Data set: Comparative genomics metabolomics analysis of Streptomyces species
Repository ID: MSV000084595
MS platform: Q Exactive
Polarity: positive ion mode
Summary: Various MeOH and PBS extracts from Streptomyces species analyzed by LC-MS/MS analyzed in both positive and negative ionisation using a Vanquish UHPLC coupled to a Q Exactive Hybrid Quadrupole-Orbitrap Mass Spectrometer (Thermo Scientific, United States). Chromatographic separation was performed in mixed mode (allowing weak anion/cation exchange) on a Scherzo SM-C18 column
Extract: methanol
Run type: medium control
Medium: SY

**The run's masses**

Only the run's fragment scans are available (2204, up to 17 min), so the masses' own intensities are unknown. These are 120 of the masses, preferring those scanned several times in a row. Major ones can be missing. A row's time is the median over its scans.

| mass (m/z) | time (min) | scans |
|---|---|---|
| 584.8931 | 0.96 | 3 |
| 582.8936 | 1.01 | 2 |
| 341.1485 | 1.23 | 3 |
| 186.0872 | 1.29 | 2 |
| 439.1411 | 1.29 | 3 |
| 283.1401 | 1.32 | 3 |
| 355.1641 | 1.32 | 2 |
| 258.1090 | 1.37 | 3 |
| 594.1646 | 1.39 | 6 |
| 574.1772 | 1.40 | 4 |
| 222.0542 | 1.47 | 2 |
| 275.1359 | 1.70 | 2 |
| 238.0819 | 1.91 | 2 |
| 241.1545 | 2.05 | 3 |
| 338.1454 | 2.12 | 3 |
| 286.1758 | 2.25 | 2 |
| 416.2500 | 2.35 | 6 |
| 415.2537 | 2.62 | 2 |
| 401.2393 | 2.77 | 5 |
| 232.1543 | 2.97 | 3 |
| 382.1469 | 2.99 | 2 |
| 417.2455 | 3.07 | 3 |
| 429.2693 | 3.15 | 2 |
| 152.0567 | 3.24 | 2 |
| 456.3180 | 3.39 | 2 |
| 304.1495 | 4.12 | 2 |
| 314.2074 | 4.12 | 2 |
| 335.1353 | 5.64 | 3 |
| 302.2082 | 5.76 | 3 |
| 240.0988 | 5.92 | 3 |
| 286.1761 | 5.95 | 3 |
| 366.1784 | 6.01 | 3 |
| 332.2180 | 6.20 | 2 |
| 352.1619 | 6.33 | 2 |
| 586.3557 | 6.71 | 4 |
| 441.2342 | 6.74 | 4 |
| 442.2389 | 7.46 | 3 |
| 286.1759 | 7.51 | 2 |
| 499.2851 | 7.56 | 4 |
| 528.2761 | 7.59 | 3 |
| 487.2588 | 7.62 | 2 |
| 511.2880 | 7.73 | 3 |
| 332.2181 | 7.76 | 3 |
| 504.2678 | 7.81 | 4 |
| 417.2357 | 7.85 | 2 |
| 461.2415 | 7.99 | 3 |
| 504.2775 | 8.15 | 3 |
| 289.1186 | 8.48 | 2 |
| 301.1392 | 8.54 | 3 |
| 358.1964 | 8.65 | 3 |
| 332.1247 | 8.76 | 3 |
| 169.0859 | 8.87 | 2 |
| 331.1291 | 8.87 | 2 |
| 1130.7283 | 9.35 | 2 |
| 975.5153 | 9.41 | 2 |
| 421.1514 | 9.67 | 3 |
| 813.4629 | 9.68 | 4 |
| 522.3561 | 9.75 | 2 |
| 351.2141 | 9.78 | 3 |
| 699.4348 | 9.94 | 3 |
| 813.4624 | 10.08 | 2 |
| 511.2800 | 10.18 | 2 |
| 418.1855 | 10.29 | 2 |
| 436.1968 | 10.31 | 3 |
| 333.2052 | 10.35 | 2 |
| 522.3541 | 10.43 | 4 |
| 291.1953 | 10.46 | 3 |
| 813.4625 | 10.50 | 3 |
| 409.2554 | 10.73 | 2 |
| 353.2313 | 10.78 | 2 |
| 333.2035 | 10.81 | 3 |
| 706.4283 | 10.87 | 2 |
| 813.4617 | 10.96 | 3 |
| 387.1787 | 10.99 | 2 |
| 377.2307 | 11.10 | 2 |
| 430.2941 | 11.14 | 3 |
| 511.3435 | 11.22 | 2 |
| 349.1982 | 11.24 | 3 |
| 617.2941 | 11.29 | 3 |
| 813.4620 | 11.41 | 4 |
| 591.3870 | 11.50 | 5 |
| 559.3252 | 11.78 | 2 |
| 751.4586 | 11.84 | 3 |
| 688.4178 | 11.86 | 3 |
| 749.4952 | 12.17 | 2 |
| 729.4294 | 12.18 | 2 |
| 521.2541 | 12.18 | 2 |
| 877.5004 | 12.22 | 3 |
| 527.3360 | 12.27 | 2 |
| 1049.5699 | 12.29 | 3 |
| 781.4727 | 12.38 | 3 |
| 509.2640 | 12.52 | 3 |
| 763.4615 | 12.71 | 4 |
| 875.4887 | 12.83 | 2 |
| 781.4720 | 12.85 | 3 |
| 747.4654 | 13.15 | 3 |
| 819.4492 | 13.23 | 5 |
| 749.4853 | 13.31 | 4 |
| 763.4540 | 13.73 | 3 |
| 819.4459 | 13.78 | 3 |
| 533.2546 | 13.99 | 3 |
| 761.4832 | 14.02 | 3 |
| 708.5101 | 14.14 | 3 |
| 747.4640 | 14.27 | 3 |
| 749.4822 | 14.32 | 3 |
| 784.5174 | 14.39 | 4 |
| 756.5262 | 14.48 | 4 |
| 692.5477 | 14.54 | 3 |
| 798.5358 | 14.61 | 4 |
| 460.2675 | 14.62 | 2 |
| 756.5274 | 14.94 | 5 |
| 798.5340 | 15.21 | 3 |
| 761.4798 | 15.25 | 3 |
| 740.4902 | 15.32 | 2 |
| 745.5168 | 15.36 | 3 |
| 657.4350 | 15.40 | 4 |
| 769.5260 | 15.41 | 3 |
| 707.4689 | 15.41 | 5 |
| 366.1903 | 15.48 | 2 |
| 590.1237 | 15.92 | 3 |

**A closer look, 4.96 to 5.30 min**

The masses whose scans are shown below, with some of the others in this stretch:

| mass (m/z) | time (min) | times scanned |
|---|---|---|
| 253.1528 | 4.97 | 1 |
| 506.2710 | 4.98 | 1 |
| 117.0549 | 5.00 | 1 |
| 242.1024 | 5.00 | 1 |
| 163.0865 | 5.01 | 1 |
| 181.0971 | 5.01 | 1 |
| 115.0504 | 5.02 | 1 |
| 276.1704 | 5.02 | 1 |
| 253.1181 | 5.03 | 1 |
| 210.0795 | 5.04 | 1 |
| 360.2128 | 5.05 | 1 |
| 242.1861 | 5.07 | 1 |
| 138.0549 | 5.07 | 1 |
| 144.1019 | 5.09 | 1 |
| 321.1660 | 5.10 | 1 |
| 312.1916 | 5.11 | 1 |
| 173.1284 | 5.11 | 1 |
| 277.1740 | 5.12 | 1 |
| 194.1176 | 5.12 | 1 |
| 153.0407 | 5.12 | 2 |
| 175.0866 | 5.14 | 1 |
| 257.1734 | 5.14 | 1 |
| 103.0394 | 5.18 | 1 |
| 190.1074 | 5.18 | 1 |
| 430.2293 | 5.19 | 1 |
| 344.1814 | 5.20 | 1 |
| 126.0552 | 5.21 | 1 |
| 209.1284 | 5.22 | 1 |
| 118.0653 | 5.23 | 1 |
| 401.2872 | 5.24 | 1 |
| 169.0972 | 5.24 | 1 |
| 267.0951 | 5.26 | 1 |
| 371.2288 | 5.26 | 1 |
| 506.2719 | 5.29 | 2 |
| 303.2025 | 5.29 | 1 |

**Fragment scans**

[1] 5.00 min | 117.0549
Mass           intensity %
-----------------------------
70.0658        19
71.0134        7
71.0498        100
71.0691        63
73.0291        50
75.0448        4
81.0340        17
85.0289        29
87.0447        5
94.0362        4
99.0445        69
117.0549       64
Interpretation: Precursor loses H2O to 99.0445, CH4O to 85.0289, 2 H2O to 81.0340, CH2O2 to 71.0498. Low-mass fragments fit 99.0445 C5H7O2+, 85.0289 C4H5O2+, 73.0291 C3H5O2+, 71.0498 C4H7O+, 71.0134 C3H3O2+.

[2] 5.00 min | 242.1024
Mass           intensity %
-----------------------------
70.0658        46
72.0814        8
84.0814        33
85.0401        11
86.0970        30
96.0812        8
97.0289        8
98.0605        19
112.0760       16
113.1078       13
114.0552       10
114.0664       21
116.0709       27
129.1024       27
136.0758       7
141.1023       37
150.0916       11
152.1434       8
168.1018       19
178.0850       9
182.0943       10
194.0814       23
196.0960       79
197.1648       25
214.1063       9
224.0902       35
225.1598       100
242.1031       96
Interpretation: Ion formula probably C11H16NO5+.

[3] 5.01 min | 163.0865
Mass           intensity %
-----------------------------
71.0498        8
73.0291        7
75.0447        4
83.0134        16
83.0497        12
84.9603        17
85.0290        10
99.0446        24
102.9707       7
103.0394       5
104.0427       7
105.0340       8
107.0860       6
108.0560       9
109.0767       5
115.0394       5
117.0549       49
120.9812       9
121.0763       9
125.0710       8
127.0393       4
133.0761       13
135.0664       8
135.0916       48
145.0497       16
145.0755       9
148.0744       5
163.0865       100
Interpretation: Ion formula probably C9H11N2O+. Possibly formed in the source.

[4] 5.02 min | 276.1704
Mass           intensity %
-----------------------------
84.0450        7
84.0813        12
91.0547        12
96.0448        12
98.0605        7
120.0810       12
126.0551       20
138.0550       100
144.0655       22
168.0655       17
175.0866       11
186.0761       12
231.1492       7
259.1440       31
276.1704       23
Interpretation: Ion C15H22N3O2+, likely [M+H]+ of C15H21N3O2; structure open. Confidence 0.87. Class: Carboxylic acids and derivatives. This scan alone may not settle the call.
Chance of each structure for C15H21N3O2 [M+H]+: 0.14 3-(4-aminobutyl)-6-benzylpiperazine-2,5-dione, NCCCCC1NC(=O)C(Cc2ccccc2)NC1=O | 0.04 CC(C)(N)CC1NC(=O)C(Cc2ccccc2)NC1=O (in silico) | 0.82 none of these
Annotated peaks: 276.1704 precursor | 259.1440 C15H19N2O2+ loss of NH3 | 231.1492 C14H19N2O+ loss of CH3NO | 175.0866 C10H11N2O+ loss of C5H11NO | 138.0550 C7H8NO2+ loss of C8H14N2 | 126.0551 C6H8NO2+ loss of C9H14N2 | 120.0810 C8H10N+ loss of C7H12N2O2 | 98.0605 C5H8NO+ loss of C10H14N2O | 96.0448 C5H6NO+ loss of C10H16N2O | 91.0547 C7H7+ loss of C8H15N3O2 | 84.0813 C5H10N+ loss of C10H12N2O2 | 84.0450 C4H6NO+ loss of C11H16N2O

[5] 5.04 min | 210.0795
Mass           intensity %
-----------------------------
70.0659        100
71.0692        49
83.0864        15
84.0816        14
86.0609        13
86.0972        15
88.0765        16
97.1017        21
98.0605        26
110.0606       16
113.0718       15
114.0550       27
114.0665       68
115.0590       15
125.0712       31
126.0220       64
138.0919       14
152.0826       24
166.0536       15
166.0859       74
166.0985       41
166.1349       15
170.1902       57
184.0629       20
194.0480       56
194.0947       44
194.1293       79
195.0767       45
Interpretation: Ion formula probably C7H16NO4S+. This scan alone may not settle the call.

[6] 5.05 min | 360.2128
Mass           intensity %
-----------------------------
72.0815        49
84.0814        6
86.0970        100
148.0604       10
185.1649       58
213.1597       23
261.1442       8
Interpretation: [M+H]+ of C16H29N3O6; a weak lead is Ile-Val-Glu, CCC(C)C(N)C(=O)NC(C(=O)NC(CCC(=O)O)C(=O)O)C(C)C or something close to it. Confidence 0.52. Class: Polypeptides.
Chance of each structure for C16H29N3O6 [M+H]+: 0.30 Ile-Val-Glu, CCC(C)C(N)C(=O)NC(C(=O)NC(CCC(=O)O)C(=O)O)C(C)C | 0.06 Leu-Val-Glu, CC(C)CC(N)C(=O)NC(C(=O)NC(CCC(=O)O)C(=O)O)C(C)C | 0.04 Val-Ile-Glu, CCC(C)C(NC(=O)C(N)C(C)C)C(=O)NC(CCC(=O)O)C(=O)O | 0.60 none of these
Annotated peaks: 261.1442 C11H21N2O5+ loss of C5H9NO | 213.1597 C11H21N2O2+ loss of C5H9NO4 | 185.1649 C10H21N2O+ loss of C6H9NO5 | 148.0604 C5H10NO4+ | 86.0970 C5H12N+ | 84.0814 C5H10N+ | 72.0815 C4H10N+

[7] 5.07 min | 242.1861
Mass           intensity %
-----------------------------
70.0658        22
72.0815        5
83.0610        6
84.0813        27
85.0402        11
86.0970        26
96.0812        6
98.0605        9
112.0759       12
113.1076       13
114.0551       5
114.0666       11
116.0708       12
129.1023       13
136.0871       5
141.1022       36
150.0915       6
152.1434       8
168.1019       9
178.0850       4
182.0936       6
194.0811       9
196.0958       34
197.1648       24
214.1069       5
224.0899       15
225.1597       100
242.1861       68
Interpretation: Ion formula probably C12H24N3O2+. Confidence 0.79.
Annotated peaks: 242.1861 precursor | 225.1597 C12H21N2O2+ loss of NH3 | 197.1648 C11H21N2O+ loss of CH3NO | 168.1019 C9H14NO2+ loss of C3H10N2 | 152.1434 C10H18N+ loss of C2H6N2O2 | 150.0915 C9H12NO+ | 141.1022 C7H13N2O+ loss of C5H11NO | 129.1023 C6H13N2O+ loss of C6H11NO | 116.0708 C5H10NO2+ loss of C7H14N2 | 114.0666 C4H8N3O+ loss of C8H16O | 114.0551 C5H8NO2+ loss of C7H16N2 | 113.1076 C6H13N2+ loss of C6H11NO2 | 112.0759 C6H10NO+ loss of C6H14N2O | 98.0605 C5H8NO+ loss of C7H16N2O | 96.0812 C6H10N+ loss of C6H14N2O2 | 86.0970 C5H12N+ loss of C7H12N2O2 | 85.0402 C3H5N2O+ loss of C9H19NO | 84.0813 C5H10N+ loss of C7H14N2O2 | 83.0610 C4H7N2+ loss of C8H17NO2 | 72.0815 C4H10N+ loss of C8H14N2O2 | 70.0658 C4H8N+ loss of C8H16N2O2

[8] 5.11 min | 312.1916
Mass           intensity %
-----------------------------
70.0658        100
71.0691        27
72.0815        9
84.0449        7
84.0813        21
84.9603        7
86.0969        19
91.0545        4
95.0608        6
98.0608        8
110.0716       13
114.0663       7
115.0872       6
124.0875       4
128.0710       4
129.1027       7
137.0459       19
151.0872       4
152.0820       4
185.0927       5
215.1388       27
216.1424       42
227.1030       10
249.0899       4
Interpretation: Ion formula probably C15H26N3O4+. Confidence 0.63.
Annotated peaks: 227.1030 C10H15N2O4+ loss of C5H11N | 215.1388 C10H19N2O3+ loss of C5H7NO | 185.0927 C8H13N2O3+ loss of C7H13NO | 152.0820 C7H10N3O+ loss of C8H16O3 | 151.0872 C8H11N2O+ loss of C7H15NO3 | 129.1027 C6H13N2O+ loss of C9H13NO3 | 128.0710 C6H10NO2+ loss of C9H16N2O2 | 124.0875 C6H10N3+ loss of C9H16O4 | 115.0872 C5H11N2O+ loss of C10H15NO3 | 114.0663 C4H8N3O+ loss of C11H18O3 | 110.0716 C5H8N3+ | 98.0608 C5H8NO+ | 95.0608 C5H7N2+ | 91.0545 C7H7+ | 86.0969 C5H12N+ | 84.0813 C5H10N+ | 84.0449 C4H6NO+ | 72.0815 C4H10N+ | 70.0658 C4H8N+

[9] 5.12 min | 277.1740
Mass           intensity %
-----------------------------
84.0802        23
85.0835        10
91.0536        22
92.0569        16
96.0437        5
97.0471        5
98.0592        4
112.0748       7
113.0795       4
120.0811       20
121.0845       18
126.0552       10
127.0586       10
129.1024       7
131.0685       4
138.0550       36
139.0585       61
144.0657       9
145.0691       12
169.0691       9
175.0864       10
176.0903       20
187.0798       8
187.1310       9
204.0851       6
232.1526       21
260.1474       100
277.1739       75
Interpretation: Ion formula probably C15H22N3O2+. The selected precursor is its M+1 isotope peak.

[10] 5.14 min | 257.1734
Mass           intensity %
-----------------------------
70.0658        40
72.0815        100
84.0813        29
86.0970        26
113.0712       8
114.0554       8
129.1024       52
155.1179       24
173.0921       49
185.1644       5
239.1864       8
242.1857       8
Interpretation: Low-mass fragments fit 86.0970 C5H12N+, 84.0813 C5H10N+, 72.0815 C4H10N+, 70.0658 C4H8N+. Commonly read as 86.0970 (leucine or isoleucine immonium), 84.0813 (lysine or pipecolate immonium), 70.0658 (proline immonium), though other structures fit.

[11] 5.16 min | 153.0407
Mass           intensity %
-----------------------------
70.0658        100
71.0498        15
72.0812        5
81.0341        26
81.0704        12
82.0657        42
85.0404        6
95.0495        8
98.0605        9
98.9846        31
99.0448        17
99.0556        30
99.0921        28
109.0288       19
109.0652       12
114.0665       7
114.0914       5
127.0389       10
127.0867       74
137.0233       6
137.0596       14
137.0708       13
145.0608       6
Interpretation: Ion formula probably C5H5N4O2+. Much of the strong signal is not assigned to this ion.

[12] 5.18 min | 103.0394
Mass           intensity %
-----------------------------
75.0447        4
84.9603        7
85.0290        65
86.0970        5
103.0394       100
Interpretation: Ion C4H7O3+, likely [M+H]+ of C4H6O3; structure open. This scan alone may not settle the call. Confidence 0.87.
Chance of each structure for C4H6O3 [M+H]+: 0.15 Acetoacetic acid, CC(=O)CC(=O)O | 0.05 3-hydroxyoxolan-2-one, O=C1OCCC1O | 0.03 O=C1CC(O)CO1 | 0.77 none of these
Annotated peaks: 103.0394 precursor | 85.0290 C4H5O2+ loss of H2O | 75.0447 C3H7O2+ loss of CO

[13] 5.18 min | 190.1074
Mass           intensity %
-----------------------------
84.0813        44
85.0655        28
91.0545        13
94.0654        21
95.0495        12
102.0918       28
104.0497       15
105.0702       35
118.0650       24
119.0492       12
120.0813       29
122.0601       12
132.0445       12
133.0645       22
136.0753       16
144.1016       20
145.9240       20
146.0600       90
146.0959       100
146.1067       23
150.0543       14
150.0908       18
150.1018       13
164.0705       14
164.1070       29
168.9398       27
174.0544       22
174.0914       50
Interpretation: Ion formula probably C8H16NO4+. Much of the strong signal is not assigned to this ion.

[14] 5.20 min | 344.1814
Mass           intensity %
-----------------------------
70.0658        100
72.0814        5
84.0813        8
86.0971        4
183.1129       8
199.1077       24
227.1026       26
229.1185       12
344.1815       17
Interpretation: Likely Pro-Glu-Val, CC(C)C(NC(=O)C(CCC(=O)O)NC(=O)C1CCCN1)C(=O)O or a close isomer (C15H25N3O6, [M+H]+). Confidence 0.77. Class: Carboxylic acids and derivatives.
Annotated peaks: 344.1815 precursor | 229.1185 C10H17N2O4+ loss of C5H9NO2 | 227.1026 C10H15N2O4+ loss of C5H11NO2 | 199.1077 C9H15N2O3+ loss of C6H11NO3 | 183.1129 C9H15N2O2+ loss of C6H11NO4 | 86.0971 C5H12N+ | 84.0813 C5H10N+ | 72.0814 C4H10N+ | 70.0658 C4H8N+

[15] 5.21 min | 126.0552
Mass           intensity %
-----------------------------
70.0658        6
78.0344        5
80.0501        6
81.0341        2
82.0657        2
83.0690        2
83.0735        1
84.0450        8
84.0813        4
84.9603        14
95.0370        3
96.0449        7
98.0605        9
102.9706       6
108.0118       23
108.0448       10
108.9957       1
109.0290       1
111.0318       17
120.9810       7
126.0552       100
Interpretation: Ion C6H8NO2+, likely [M+H]+ of C6H7NO2; structure open. Confidence 0.88.
Chance of each structure for C6H7NO2 [M+H]+: 0.04 1-(3-hydroxy-1H-pyrrol-2-yl)ethanone, CC(=O)c1[nH]ccc1O | 0.04 CC(=O)c1cc[nH]c1O (in silico) | 0.04 1-(5-hydroxy-1H-pyrrol-2-yl)ethanone, CC(=O)c1ccc(O)[nH]1 | 0.88 none of these
Annotated peaks: 126.0552 precursor | 111.0318 C5H5NO2+• | 109.0290 C6H5O2+ loss of NH3 | 108.0448 C6H6NO+ loss of H2O | 98.0605 C5H8NO+ loss of CO | 96.0449 C5H6NO+ loss of CH2O | 95.0370 C5H5NO+• | 84.0450 C4H6NO+ loss of C2H2O | 82.0657 C5H8N+ loss of CO2 | 81.0341 C5H5O+ loss of CH3NO | 80.0501 C5H6N+ loss of CH2O2 | 78.0344 C5H4N+ loss of CH4O2 | 70.0658 C4H8N+ loss of C2O2

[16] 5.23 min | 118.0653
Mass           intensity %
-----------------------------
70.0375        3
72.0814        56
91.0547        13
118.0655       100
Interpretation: Ion formula probably C8H8N+.

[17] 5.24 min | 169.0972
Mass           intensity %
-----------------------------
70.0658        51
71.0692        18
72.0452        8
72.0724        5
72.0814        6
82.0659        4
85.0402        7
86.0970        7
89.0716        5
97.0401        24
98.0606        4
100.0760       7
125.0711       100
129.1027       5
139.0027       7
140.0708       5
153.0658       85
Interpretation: Ion C8H13N2O2+, likely [M+H]+ of C8H12N2O2; structure open. Confidence 0.77.
Annotated peaks: 153.0658 C7H9N2O2+ loss of CH4 | 140.0708 C7H10NO2+ loss of CH3N | 125.0711 C6H9N2O+ loss of C2H4O | 100.0760 C5H10NO+ loss of C3H3NO | 98.0606 C5H8NO+ loss of C3H5NO | 97.0401 C4H5N2O+ loss of C4H8O | 89.0716 C3H9N2O+ loss of C5H4O | 86.0970 C5H12N+ loss of C3HNO2 | 85.0402 C3H5N2O+ loss of C5H8O | 82.0659 C5H8N+ loss of C3H5NO2 | 72.0814 C4H10N+ loss of C4H3NO2 | 72.0452 C3H6NO+ loss of C5H7NO | 70.0658 C4H8N+ loss of C4H5NO2

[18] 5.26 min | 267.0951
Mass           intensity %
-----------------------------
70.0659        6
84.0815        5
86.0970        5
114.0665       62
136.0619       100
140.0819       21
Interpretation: Ion formula probably C10H16N2NaO5+. This ion alone may not settle the call. Confidence 0.69.
Annotated peaks: 86.0970 C5H12N+ loss of C5H4NNaO5 | 84.0815 C5H10N+ loss of C5H6NNaO5 | 70.0659 C4H8N+ loss of C6H8NNaO5

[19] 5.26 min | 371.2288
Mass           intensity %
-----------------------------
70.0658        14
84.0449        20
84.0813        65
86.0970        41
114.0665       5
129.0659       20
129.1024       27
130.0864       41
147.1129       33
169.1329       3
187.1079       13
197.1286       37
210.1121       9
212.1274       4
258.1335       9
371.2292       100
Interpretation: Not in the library, but it fragments like PyroGlu-Pro-Lys (NCCCCC(NC(=O)C1CCCN1C(=O)C1CCC(=O)N1)C(=O)O) offset by +16.0313 = +CH4. Ion C17H31N4O5+, neutral C17H30N4O5. The link is tentative.
Annotated peaks: 371.2292 precursor | 197.1286 C10H17N2O2+ loss of C7H14N2O3 | 147.1129 C6H15N2O2+ | 130.0864 C6H12NO2+ | 129.1024 C6H13N2O+ | 86.0970 C5H12N+ | 84.0813 C5H10N+ | 84.0449 C4H6NO+ | 70.0658 C4H8N+

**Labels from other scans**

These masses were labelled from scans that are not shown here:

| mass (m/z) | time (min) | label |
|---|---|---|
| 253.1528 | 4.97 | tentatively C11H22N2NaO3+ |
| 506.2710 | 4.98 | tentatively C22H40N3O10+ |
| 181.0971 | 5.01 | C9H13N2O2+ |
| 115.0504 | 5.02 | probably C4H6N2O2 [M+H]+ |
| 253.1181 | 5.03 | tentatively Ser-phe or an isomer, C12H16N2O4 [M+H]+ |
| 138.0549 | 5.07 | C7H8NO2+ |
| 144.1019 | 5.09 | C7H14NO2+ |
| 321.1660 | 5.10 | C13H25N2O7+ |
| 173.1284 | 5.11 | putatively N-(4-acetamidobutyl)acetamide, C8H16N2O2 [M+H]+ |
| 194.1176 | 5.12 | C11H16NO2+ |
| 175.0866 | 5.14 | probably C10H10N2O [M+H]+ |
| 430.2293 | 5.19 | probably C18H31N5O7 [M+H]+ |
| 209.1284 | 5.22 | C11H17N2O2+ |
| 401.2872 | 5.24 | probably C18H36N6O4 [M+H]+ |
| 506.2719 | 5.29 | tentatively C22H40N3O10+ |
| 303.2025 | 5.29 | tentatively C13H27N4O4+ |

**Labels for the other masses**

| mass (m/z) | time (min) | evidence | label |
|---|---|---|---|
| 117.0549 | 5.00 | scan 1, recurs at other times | unlabelled (perhaps background, or a peak's tail) |
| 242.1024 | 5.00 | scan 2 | tentatively C11H16NO5+ |
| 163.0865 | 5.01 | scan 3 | tentatively C9H11N2O+ |
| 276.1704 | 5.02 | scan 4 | probably C15H21N3O2 [M+H]+ |
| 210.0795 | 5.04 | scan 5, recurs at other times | tentatively C7H16NO4S+ (perhaps background, or a peak's tail) |
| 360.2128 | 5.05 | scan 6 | tentatively Ile-Val-Glu or an isomer, C16H29N3O6 [M+H]+ |
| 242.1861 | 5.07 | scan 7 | tentatively C12H24N3O2+ |
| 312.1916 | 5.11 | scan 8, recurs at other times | tentatively C15H26N3O4+ (perhaps background, or a peak's tail) |
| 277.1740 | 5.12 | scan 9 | perhaps an isotope peak of C15H22N3O2+ |
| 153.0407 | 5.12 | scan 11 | tentatively C5H5N4O2+ (the spectrum may be mixed) |
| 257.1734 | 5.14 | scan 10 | unlabelled |
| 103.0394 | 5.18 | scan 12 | probably C4H6O3 [M+H]+ |
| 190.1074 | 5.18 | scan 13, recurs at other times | tentatively C8H16NO4+ (the spectrum may be mixed) (perhaps background, or a peak's tail) |
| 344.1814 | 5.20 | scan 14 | likely Pro-Glu-Val or an isomer, C15H25N3O6 [M+H]+ |
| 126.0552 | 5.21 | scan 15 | probably C6H7NO2 [M+H]+ |
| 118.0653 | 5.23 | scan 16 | tentatively C8H8N+ |
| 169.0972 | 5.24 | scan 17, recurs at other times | probably C8H12N2O2 [M+H]+ (perhaps background, or a peak's tail) |
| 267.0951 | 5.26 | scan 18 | tentatively C10H16N2NaO5+ |
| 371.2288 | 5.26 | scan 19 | C17H31N4O5+ |